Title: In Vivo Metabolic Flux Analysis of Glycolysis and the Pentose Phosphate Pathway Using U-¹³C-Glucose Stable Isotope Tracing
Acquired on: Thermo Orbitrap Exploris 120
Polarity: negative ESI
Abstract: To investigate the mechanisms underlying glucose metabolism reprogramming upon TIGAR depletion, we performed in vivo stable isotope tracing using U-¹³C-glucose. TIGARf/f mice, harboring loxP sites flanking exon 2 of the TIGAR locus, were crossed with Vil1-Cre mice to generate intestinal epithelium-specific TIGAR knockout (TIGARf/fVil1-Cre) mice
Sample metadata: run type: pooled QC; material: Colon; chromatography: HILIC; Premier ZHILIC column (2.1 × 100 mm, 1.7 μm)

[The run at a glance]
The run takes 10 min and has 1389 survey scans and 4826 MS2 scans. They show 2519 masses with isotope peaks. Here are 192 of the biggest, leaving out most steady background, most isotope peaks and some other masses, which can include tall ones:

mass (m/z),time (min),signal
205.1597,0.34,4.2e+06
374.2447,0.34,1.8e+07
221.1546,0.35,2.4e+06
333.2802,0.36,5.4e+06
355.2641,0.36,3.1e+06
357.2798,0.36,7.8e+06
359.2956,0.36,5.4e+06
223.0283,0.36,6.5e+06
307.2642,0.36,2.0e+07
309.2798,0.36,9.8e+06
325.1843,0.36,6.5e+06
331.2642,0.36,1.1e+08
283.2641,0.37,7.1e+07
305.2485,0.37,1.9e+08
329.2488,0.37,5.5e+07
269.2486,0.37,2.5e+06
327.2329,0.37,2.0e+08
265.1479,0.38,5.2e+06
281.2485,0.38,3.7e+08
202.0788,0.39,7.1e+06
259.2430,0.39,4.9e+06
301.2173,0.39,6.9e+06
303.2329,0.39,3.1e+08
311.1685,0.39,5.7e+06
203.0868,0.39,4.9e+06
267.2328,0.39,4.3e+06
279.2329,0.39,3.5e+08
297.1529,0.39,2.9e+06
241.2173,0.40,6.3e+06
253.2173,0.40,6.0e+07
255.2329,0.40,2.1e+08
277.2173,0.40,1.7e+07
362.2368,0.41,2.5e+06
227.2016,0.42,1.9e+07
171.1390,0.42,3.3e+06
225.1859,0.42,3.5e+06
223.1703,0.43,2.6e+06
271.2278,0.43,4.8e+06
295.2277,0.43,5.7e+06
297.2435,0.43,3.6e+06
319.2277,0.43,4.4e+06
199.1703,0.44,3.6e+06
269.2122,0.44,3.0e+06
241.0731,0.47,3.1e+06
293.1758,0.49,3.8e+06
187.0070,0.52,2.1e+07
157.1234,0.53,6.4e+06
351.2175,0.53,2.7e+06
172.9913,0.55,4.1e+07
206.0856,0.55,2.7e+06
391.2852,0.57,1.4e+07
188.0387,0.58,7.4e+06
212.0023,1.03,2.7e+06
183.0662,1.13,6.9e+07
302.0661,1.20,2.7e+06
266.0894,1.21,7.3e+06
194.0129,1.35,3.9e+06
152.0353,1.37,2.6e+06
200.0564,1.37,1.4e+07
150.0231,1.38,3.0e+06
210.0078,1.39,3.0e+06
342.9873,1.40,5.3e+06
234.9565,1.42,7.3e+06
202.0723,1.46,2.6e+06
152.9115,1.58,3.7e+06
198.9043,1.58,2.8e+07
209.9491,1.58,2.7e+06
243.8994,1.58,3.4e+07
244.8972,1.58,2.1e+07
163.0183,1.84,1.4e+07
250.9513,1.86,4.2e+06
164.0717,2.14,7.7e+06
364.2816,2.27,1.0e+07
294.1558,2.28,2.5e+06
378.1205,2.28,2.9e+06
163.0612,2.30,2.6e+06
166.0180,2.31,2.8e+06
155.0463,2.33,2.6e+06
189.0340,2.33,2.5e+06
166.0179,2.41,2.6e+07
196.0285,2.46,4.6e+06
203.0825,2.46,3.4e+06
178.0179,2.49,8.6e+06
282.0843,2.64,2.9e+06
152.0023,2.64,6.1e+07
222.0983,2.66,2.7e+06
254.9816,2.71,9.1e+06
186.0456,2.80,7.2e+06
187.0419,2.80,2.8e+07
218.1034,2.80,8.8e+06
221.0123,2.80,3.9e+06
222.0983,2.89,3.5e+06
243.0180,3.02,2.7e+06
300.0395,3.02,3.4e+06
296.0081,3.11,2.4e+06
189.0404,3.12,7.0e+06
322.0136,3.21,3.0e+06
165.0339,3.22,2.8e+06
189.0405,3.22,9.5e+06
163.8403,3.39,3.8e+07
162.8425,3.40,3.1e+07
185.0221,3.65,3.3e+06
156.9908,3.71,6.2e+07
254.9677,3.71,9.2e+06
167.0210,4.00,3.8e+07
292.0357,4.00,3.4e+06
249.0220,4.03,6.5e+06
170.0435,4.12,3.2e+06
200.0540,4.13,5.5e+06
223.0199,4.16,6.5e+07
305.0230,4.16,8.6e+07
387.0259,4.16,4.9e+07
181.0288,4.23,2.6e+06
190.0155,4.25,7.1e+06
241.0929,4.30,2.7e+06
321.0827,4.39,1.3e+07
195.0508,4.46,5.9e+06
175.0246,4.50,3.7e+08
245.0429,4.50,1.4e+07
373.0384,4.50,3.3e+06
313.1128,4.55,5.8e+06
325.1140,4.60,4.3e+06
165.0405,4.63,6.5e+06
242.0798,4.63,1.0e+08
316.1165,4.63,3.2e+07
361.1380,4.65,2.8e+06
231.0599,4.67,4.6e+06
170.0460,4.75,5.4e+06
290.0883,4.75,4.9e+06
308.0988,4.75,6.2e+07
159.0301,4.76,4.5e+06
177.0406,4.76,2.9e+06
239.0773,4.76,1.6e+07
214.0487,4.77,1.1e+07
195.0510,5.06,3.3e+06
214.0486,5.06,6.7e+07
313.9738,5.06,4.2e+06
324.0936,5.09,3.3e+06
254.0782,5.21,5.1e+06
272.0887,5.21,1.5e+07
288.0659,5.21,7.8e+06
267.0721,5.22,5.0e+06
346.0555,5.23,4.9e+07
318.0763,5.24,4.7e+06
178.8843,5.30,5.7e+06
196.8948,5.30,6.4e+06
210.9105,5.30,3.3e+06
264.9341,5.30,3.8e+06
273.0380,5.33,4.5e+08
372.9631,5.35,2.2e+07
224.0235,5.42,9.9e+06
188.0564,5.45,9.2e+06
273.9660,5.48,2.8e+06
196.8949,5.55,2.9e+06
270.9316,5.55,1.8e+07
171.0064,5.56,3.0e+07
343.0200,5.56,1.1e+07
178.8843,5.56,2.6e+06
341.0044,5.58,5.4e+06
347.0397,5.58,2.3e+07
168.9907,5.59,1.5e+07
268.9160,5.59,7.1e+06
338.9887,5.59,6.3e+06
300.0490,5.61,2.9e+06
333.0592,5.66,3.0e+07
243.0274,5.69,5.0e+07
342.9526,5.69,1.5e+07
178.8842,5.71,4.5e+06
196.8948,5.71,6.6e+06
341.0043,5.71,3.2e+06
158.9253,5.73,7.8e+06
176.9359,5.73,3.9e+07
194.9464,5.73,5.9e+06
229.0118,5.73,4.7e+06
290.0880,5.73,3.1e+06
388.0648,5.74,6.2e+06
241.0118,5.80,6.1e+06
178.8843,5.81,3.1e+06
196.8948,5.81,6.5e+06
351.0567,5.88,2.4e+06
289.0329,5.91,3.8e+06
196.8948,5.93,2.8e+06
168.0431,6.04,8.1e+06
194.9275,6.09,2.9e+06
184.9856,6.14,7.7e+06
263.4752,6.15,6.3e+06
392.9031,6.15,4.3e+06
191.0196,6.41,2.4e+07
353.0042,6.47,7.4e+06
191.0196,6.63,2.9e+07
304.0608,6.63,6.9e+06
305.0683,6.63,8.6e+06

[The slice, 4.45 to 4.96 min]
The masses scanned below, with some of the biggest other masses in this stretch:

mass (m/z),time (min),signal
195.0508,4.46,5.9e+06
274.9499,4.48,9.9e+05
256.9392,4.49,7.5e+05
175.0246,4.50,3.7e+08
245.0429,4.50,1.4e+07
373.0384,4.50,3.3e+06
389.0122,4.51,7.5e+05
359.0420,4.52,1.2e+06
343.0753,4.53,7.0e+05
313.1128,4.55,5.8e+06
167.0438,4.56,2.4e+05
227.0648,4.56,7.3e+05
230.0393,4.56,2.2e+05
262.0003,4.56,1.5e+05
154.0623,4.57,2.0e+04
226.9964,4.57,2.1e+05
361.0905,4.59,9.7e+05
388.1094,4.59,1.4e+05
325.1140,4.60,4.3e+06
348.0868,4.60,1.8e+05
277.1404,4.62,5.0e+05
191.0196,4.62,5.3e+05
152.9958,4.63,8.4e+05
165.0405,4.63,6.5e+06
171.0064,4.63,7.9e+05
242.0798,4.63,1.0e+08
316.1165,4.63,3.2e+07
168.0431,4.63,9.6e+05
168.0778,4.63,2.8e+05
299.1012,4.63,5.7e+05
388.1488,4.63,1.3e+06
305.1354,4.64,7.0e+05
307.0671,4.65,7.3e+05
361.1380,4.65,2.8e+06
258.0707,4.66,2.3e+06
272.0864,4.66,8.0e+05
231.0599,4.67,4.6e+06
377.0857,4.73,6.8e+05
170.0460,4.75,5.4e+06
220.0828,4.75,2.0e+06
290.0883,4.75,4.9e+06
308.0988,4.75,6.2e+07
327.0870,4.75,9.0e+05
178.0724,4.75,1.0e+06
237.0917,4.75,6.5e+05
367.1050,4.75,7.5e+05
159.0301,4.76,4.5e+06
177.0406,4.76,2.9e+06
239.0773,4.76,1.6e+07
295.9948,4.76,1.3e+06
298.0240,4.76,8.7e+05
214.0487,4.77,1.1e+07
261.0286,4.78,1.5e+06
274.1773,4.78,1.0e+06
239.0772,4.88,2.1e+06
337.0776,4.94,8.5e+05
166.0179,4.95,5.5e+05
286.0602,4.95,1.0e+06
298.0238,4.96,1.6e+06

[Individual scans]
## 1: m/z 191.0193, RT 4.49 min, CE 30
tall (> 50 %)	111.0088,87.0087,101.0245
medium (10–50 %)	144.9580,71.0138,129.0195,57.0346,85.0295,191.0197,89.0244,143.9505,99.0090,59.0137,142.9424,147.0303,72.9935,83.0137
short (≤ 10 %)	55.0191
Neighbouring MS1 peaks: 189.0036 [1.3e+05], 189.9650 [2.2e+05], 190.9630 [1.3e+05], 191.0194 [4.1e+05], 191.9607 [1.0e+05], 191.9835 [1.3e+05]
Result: Ion C6H7O7-, likely [M-H]- of C6H8O7; structure open. Estimated probability 0.92.
Peak assignments: m/z 55.0191 C3H3O- | m/z 57.0346 C3H5O- | m/z 59.0137 C2H3O2- | m/z 71.0138 C3H3O2- | m/z 72.9935 C2HO3- | m/z 83.0137 C4H3O2- | m/z 85.0295 C4H5O2- | m/z 87.0087 C3H3O3- | m/z 89.0244 C3H5O3- | m/z 99.0090 C4H3O3- loss of C2H4O4 | m/z 101.0245 C4H5O3- loss of C2H2O4 | m/z 111.0088 C5H3O3- loss of CH4O4 | m/z 129.0195 C5H5O4- loss of CH2O3 | m/z 147.0303 C5H7O5- loss of CO2 | m/z 191.0197 C6H7O7- precursor
Ranked candidates for C6H8O7 [M-H]-: 0.38 O=C(O)C(=O)C(=O)C(O)C(O)CO | 0.62 not listed

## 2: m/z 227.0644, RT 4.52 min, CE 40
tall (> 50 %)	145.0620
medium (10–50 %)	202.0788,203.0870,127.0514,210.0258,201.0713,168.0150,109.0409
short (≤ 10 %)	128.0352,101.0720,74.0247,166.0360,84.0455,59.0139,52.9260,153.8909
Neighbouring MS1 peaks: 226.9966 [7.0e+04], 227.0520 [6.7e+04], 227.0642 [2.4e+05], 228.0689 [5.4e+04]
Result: Small ions: 145.0620 C5H9N2O3-, 128.0352 C5H6NO3-, 127.0514 C5H7N2O2-. Formula: undetermined. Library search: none.

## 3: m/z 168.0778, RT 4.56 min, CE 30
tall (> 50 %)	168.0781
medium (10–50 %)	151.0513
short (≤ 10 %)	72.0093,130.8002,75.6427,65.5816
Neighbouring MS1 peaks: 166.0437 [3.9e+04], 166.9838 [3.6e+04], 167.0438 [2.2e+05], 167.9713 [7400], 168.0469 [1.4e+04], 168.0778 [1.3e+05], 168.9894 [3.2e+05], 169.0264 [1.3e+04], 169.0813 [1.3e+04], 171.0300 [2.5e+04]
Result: Ion C7H10N3O2-, likely [M-H]- of C7H11N3O2; structure open. Estimated probability 0.93. Likely class: Carboxylic acids and derivatives. This scan alone may not settle the call.
Peak assignments: m/z 72.0093 C2H2NO2- loss of C5H8N2 | m/z 151.0513 C7H7N2O2- loss of NH3 | m/z 168.0781 C7H10N3O2- precursor
Ranked candidates for C7H11N3O2 [M-H]-: 0.48 1-Methyl-L-histidine, Cn1cnc(CC(N)C(=O)O)c1 | 0.37 3-methylhistidine, Cn1cncc1CC(N)C(=O)O | 0.15 not listed

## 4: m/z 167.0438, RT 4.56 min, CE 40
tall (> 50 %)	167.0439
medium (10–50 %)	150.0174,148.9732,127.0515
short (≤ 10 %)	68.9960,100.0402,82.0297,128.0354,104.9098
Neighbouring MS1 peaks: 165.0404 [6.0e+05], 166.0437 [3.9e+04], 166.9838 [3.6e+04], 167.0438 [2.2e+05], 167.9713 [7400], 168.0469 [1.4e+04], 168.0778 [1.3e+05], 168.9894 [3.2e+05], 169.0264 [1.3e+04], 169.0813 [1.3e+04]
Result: Ion C5H8N2NaO3-, likely [M+Na-2H]- of C5H10N2O3; structure open. Another ion of the same compound would help confirm this. Estimated probability 0.89.
Peak assignments: m/z 68.9960 CH2NaO2- loss of C4H6N2O | m/z 82.0297 C4H4NO- loss of CH4NNaO2 | m/z 100.0402 C4H6NO2- loss of CH2NNaO | m/z 127.0515 C5H7N2O2- loss of HNaO | m/z 128.0354 C5H6NO3- loss of H2NNa | m/z 150.0174 C5H5NNaO3- loss of NH3 | m/z 167.0439 C5H8N2NaO3- precursor

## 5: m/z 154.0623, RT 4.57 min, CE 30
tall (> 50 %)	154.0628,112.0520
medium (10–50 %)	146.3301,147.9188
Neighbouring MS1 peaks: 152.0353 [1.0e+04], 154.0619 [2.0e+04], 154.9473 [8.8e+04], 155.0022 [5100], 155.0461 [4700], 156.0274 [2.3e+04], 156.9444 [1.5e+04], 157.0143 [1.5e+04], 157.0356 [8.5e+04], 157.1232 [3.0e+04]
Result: Ion formula C6H8N3O2-; adduct and structure open. This scan alone may not settle the call. Estimated probability 0.95.
Peak assignments: m/z 112.0520 C4H6N3O- loss of C2H2O | m/z 154.0628 C6H8N3O2- precursor

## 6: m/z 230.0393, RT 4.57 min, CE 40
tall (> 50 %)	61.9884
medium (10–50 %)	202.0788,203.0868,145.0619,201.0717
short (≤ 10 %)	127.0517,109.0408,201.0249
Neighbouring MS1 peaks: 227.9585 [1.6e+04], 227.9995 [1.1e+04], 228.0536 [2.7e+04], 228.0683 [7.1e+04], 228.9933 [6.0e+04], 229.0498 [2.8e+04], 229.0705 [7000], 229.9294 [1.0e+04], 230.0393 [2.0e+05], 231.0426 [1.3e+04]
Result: Formula: undetermined. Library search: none.

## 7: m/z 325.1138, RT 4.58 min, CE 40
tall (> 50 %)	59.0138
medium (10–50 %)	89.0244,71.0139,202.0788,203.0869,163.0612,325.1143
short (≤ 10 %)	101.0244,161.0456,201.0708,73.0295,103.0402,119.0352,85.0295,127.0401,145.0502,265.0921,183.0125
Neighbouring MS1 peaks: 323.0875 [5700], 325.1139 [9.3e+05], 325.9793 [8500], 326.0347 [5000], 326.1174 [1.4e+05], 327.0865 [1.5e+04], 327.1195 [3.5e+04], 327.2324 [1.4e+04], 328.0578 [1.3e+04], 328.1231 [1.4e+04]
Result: Ion formula C12H21O10-; adduct and structure open. Estimated probability 1.00.
Peak assignments: m/z 59.0138 C2H3O2- | m/z 71.0139 C3H3O2- | m/z 73.0295 C3H5O2- | m/z 85.0295 C4H5O2- | m/z 89.0244 C3H5O3- | m/z 101.0244 C4H5O3- | m/z 103.0402 C4H7O3- | m/z 119.0352 C4H7O4- | m/z 127.0401 C6H7O3- | m/z 145.0502 C6H9O4- | m/z 161.0456 C6H9O5- | m/z 163.0612 C6H11O5- | m/z 325.1143 C12H21O10- precursor

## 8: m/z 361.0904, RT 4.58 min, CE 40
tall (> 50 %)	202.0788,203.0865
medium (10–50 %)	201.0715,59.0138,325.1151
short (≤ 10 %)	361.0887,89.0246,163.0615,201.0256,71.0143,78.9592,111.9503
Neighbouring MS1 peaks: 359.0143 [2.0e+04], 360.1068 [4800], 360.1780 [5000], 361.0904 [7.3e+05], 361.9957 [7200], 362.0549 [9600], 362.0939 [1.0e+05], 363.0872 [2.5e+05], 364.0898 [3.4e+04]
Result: Appears at about the same time as scan 7, and the two masses fit one molecule, C12H22O10, as [M-H]- there and [M+Cl]- here. That would make the ion C12H22ClO10-.

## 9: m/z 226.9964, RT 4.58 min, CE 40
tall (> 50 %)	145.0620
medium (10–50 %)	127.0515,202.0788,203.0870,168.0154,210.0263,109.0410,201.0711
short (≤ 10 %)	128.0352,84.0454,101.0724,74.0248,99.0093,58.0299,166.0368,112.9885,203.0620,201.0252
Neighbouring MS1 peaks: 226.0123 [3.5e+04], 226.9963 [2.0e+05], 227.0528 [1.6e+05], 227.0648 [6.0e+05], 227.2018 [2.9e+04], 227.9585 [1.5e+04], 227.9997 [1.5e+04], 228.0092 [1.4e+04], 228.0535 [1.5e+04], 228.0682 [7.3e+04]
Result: Ion formula C6H8ClO7-; adduct and structure open. Another ion of the same compound would help confirm this. Much of the strong signal is not assigned to this ion. The spectrum may be mixed.

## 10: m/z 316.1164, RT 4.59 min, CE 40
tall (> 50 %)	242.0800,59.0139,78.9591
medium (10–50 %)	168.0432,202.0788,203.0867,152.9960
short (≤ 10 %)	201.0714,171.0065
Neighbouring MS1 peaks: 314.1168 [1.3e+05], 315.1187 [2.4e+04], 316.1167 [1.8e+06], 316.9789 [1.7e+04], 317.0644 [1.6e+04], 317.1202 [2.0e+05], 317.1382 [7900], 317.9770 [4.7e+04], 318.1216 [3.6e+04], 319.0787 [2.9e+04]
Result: Ion formula C10H23NO8P-; adduct and structure open. Estimated probability 1.00. Likely class: Glycerophospholipids.
Peak assignments: m/z 59.0139 C2H3O2- | m/z 78.9591 O3P- | m/z 152.9960 C3H6O5P- | m/z 168.0432 C4H11NO4P- | m/z 242.0800 C7H17NO6P- loss of C3H6O2

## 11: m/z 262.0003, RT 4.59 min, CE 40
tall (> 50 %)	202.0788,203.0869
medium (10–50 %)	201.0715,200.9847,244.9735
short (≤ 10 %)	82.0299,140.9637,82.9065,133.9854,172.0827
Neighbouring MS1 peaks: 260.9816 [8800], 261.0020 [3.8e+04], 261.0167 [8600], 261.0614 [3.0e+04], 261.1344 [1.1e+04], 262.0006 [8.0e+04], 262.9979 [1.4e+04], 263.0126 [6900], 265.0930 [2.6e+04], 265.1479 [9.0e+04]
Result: Neutral losses: NH3 to 244.9735. Formula: undetermined. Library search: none.

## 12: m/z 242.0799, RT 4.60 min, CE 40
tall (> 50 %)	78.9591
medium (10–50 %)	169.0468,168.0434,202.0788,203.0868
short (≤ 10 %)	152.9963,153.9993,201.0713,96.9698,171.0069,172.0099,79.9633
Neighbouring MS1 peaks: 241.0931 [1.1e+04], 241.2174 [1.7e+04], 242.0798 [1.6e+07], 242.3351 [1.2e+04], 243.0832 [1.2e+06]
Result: Ion formula C7H17NO6P-; adduct and structure open. Estimated probability 1.00.
Peak assignments: m/z 78.9591 O3P- | m/z 152.9963 C3H6O5P- loss of C4H11NO | m/z 168.0434 C4H11NO4P- loss of C3H6O2

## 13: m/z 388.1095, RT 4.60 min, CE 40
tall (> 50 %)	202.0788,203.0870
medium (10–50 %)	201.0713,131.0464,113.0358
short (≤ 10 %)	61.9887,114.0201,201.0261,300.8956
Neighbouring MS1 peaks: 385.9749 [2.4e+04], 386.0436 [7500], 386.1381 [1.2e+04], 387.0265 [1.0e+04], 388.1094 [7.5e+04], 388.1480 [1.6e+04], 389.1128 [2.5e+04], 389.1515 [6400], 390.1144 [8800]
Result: Appears at about the same time as scan 7, and the two masses fit one molecule, C12H22O10, as [M-H]- there and [M+NO3]- here. From this scan alone: Small ions: 114.0201 C4H4NO3-, 113.0358 C4H5N2O2-. Formula: undetermined. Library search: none.

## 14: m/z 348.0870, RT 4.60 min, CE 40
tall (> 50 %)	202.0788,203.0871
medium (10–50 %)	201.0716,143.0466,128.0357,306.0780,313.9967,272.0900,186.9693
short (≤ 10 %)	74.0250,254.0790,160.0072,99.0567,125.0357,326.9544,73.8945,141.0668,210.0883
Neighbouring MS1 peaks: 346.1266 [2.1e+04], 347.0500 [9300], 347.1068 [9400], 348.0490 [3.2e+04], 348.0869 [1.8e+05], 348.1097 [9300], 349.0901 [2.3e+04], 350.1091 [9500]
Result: Small ions: 143.0466 C5H7N2O3-, 128.0357 C5H6NO3-, 125.0357 C5H5N2O2-, 99.0567 C4H7N2O-, 74.0250 C2H4NO2-. Formula: undetermined. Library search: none.

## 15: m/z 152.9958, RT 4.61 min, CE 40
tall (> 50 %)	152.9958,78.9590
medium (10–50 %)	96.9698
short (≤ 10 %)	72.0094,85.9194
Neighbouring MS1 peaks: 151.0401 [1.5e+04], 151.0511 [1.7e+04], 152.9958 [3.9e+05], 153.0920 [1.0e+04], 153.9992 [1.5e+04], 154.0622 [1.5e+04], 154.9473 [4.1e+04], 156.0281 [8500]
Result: Elutes with scan 10, which has this ion among its fragments, so it may be a piece formed before the scan. Without that clue: Ion formula C3H6O5P-; adduct and structure open. Estimated probability 0.99.
Peak assignments: m/z 78.9590 O3P- loss of C3H6O2 | m/z 96.9698 H2O4P- loss of C3H4O | m/z 152.9958 C3H6O5P- precursor

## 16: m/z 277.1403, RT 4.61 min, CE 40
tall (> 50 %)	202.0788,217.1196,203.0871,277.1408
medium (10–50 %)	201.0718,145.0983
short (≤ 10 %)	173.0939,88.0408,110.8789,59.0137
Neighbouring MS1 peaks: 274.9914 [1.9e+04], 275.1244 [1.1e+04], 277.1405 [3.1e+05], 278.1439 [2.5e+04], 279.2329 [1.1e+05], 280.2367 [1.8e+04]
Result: Neutral losses: C2H4O2 to 217.1196, C5H8O4 to 145.0983. Small ions: 145.0983 C6H13N2O2-, 88.0408 C3H6NO2-. Formula: undetermined. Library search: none.

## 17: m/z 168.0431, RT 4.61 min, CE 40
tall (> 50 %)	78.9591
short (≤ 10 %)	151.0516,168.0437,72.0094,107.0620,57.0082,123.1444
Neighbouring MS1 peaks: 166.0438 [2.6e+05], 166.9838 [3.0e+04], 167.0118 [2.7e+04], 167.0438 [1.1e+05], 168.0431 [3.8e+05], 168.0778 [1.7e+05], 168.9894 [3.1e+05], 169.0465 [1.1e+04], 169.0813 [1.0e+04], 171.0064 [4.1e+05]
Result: Ion C4H11NO4P-, likely [M-H]- of C4H12NO4P; structure open. Estimated probability 0.89.
Peak assignments: m/z 78.9591 O3P- loss of C4H11NO | m/z 168.0437 C4H11NO4P- precursor
Ranked candidates for C4H12NO4P [M-H]-: 0.14 Demanyl phosphate, CN(C)CCOP(=O)(O)O | 0.86 not listed

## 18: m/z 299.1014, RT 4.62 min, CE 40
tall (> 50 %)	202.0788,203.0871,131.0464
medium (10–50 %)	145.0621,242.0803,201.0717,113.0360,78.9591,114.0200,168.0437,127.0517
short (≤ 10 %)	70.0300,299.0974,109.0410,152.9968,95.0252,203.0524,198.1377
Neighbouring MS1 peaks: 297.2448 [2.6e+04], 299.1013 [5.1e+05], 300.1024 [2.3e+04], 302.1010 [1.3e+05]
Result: Small ions: 145.0621 C5H9N2O3-, 127.0517 C5H7N2O2-, 114.0200 C4H4NO3-, 113.0360 C4H5N2O2-, 109.0410 C5H5N2O-, 70.0300 C3H4NO-. Formula: undetermined. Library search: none.

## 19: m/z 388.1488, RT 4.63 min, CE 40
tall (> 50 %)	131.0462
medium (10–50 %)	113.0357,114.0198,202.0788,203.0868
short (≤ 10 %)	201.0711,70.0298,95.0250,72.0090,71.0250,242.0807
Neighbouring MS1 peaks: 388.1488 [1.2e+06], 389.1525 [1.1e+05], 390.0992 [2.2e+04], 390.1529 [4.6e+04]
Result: Small ions: 114.0198 C4H4NO3-, 113.0357 C4H5N2O2-, 95.0250 C4H3N2O-, 70.0298 C3H4NO-. Formula: undetermined. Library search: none.

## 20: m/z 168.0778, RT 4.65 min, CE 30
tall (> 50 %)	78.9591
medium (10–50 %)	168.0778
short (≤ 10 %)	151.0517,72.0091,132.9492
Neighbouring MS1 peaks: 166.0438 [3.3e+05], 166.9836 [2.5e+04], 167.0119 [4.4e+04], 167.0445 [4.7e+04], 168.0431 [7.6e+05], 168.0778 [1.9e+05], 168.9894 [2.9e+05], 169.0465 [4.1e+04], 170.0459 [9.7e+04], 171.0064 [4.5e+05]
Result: Ion formula C7H10N3O2-; adduct and structure open. This scan alone may not settle the call. Much of the strong signal is not assigned to this ion. The spectrum may be mixed.

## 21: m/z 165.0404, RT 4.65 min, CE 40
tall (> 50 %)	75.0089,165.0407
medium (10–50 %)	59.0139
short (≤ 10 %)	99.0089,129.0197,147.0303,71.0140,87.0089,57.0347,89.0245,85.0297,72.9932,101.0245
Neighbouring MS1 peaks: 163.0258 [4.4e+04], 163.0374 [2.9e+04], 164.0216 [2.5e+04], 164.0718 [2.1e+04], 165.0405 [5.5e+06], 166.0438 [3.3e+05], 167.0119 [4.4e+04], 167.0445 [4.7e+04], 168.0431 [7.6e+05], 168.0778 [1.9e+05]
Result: Likely Xylonic acid, O=C(O)C(O)C(O)C(O)CO (C5H10O6, [M-H]-). Estimated probability 0.78. Likely class: Organooxygen compounds.
Peak assignments: m/z 59.0139 C2H3O2- acetate or sugar cross-ring ion | m/z 71.0140 C3H3O2- loss of C2H6O4 | m/z 75.0089 C2H3O3- loss of C3H6O3 | m/z 99.0089 C4H3O3- | m/z 129.0197 C5H5O4- loss of 2 H2O | m/z 147.0303 C5H7O5- loss of H2O | m/z 165.0407 C5H9O6- precursor
Ranked candidates for C5H10O6 [M-H]-: 0.78 Xylonic acid, O=C(O)C(O)C(O)C(O)CO | 0.22 not listed

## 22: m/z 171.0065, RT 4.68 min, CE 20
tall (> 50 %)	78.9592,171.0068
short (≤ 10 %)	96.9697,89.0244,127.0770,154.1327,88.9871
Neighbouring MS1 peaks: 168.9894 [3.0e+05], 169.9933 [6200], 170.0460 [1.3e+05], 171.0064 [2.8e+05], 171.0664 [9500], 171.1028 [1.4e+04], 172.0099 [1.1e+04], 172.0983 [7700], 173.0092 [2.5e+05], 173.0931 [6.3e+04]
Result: Ion formula probably C3H8O6P-. This scan alone may not settle the call. Estimated probability 0.90.
Peak assignments: m/z 78.9592 O3P- loss of C3H8O3 | m/z 89.0244 C3H5O3- loss of H3O3P | m/z 96.9697 H2O4P- loss of C3H6O2 | m/z 171.0068 C3H8O6P- precursor

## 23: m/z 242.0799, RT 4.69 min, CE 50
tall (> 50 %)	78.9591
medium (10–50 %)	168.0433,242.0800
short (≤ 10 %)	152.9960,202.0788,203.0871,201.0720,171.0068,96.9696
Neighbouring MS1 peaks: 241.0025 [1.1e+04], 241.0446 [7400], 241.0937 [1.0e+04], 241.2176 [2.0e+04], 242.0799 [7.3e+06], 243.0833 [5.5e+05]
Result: Ion formula C7H17NO6P-; adduct and structure open. Estimated probability 1.00.
Peak assignments: m/z 78.9591 O3P- | m/z 152.9960 C3H6O5P- loss of C4H11NO | m/z 168.0433 C4H11NO4P- loss of C3H6O2 | m/z 242.0800 C7H17NO6P- precursor

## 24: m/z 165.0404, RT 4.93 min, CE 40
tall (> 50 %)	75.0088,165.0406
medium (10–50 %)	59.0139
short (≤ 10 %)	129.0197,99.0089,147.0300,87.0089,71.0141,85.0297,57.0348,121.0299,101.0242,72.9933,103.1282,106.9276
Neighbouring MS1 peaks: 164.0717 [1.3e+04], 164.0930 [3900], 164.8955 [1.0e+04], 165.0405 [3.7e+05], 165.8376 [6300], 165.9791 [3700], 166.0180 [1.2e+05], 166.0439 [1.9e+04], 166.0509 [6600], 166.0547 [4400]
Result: Likely Xylonic acid, O=C(O)C(O)C(O)C(O)CO (C5H10O6, [M-H]-). Estimated probability 0.78. Likely class: Organooxygen compounds.
Peak assignments: m/z 57.0348 C3H5O- | m/z 59.0139 C2H3O2- acetate or sugar cross-ring ion | m/z 71.0141 C3H3O2- loss of C2H6O4 | m/z 75.0088 C2H3O3- loss of C3H6O3 | m/z 85.0297 C4H5O2- loss of CH4O4 | m/z 87.0089 C3H3O3- loss of C2H6O3 | m/z 99.0089 C4H3O3- | m/z 129.0197 C5H5O4- loss of 2 H2O | m/z 147.0300 C5H7O5- loss of H2O | m/z 165.0406 C5H9O6- precursor
Ranked candidates for C5H10O6 [M-H]-: 0.78 Xylonic acid, O=C(O)C(O)C(O)C(O)CO | 0.22 not listed

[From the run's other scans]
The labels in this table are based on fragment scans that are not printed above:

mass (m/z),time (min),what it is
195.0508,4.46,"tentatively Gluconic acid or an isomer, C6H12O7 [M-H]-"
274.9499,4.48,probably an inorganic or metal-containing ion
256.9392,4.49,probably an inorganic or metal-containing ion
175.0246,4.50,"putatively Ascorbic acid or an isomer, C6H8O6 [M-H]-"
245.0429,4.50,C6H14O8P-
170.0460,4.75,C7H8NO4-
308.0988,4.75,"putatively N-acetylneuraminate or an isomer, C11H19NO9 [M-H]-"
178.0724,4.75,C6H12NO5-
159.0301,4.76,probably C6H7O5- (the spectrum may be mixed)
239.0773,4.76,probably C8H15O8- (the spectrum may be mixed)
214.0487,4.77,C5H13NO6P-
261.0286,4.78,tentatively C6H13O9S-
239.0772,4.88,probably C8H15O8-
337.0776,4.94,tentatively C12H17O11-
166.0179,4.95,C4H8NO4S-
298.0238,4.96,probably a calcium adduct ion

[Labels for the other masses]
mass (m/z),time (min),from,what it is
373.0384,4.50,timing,probably [2M+Na-2H]- of the molecule that gives 175.0246 (putatively Ascorbic acid or an isomer)
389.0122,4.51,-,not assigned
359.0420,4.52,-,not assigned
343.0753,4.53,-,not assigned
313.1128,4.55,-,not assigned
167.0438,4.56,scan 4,probably C5H10N2O3 [M+Na-2H]-
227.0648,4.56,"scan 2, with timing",probably [M-H+CH3COONa]- of the molecule that gives 167.0438 (C5H10N2O3)
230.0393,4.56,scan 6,not assigned
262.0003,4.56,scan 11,not assigned
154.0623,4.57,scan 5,probably C6H8N3O2-
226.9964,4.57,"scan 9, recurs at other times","probably C6H8ClO7- (the spectrum may be mixed) (perhaps background, or a peak's tail)"
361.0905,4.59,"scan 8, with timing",probably [M+Cl]- of the molecule that gives 325.1140 (C12H22O10)
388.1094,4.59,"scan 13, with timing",probably [M+NO3]- of the molecule that gives 325.1140 (C12H22O10)
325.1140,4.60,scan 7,"C12H21O10-, which with 361.0905 and 388.1094 fits [M-H]- of C12H22O10"
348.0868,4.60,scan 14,not assigned
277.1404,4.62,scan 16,not assigned
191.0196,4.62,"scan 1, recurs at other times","probably C6H8O7 [M-H]- (perhaps background, or a peak's tail)"
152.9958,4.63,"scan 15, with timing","C3H6O5P-, probably an in-source fragment of the molecule that gives 316.1165 (C10H23NO8P-)"
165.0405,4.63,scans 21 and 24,"likely Xylonic acid, C5H10O6 [M-H]-"
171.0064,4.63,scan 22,tentatively C3H8O6P-
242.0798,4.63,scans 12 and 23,C7H17NO6P-
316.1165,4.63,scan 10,C10H23NO8P-
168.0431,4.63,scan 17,probably C4H12NO4P [M-H]-
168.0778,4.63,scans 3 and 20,probably C7H11N3O2 [M-H]-
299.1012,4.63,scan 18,not assigned
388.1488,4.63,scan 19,not assigned
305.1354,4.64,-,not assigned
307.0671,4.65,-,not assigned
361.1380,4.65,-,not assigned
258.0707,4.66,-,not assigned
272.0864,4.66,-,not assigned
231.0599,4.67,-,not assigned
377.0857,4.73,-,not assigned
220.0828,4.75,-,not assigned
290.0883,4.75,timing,probably [M-H-H2O]- of the molecule that gives 308.0988 (putatively N-acetylneuraminate or an isomer)
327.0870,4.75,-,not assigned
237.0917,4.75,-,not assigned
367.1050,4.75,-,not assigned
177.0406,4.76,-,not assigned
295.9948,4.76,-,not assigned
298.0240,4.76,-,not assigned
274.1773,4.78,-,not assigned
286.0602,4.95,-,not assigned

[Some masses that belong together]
- At 4.50 min, 2 masses probably come from one molecule, putatively Ascorbic acid or an isomer (C6H8O6): 175.0246 [M-H]- and 373.0384 [2M+Na-2H]-.
- At 4.56 min, 2 masses probably come from one molecule, C5H10N2O3: 167.0438 [M+Na-2H]- and 227.0648 [M-H+CH3COONa]-.
- At 4.60 min, 3 masses probably come from one molecule, C12H22O10: 325.1140 [M-H]-, 361.0905 [M+Cl]- and 388.1094 [M+NO3]-.
- At 4.75 min, 2 masses probably come from one molecule, putatively N-acetylneuraminate or an isomer (C11H19NO9): 308.0988 [M-H]- and 290.0883 [M-H-H2O]-.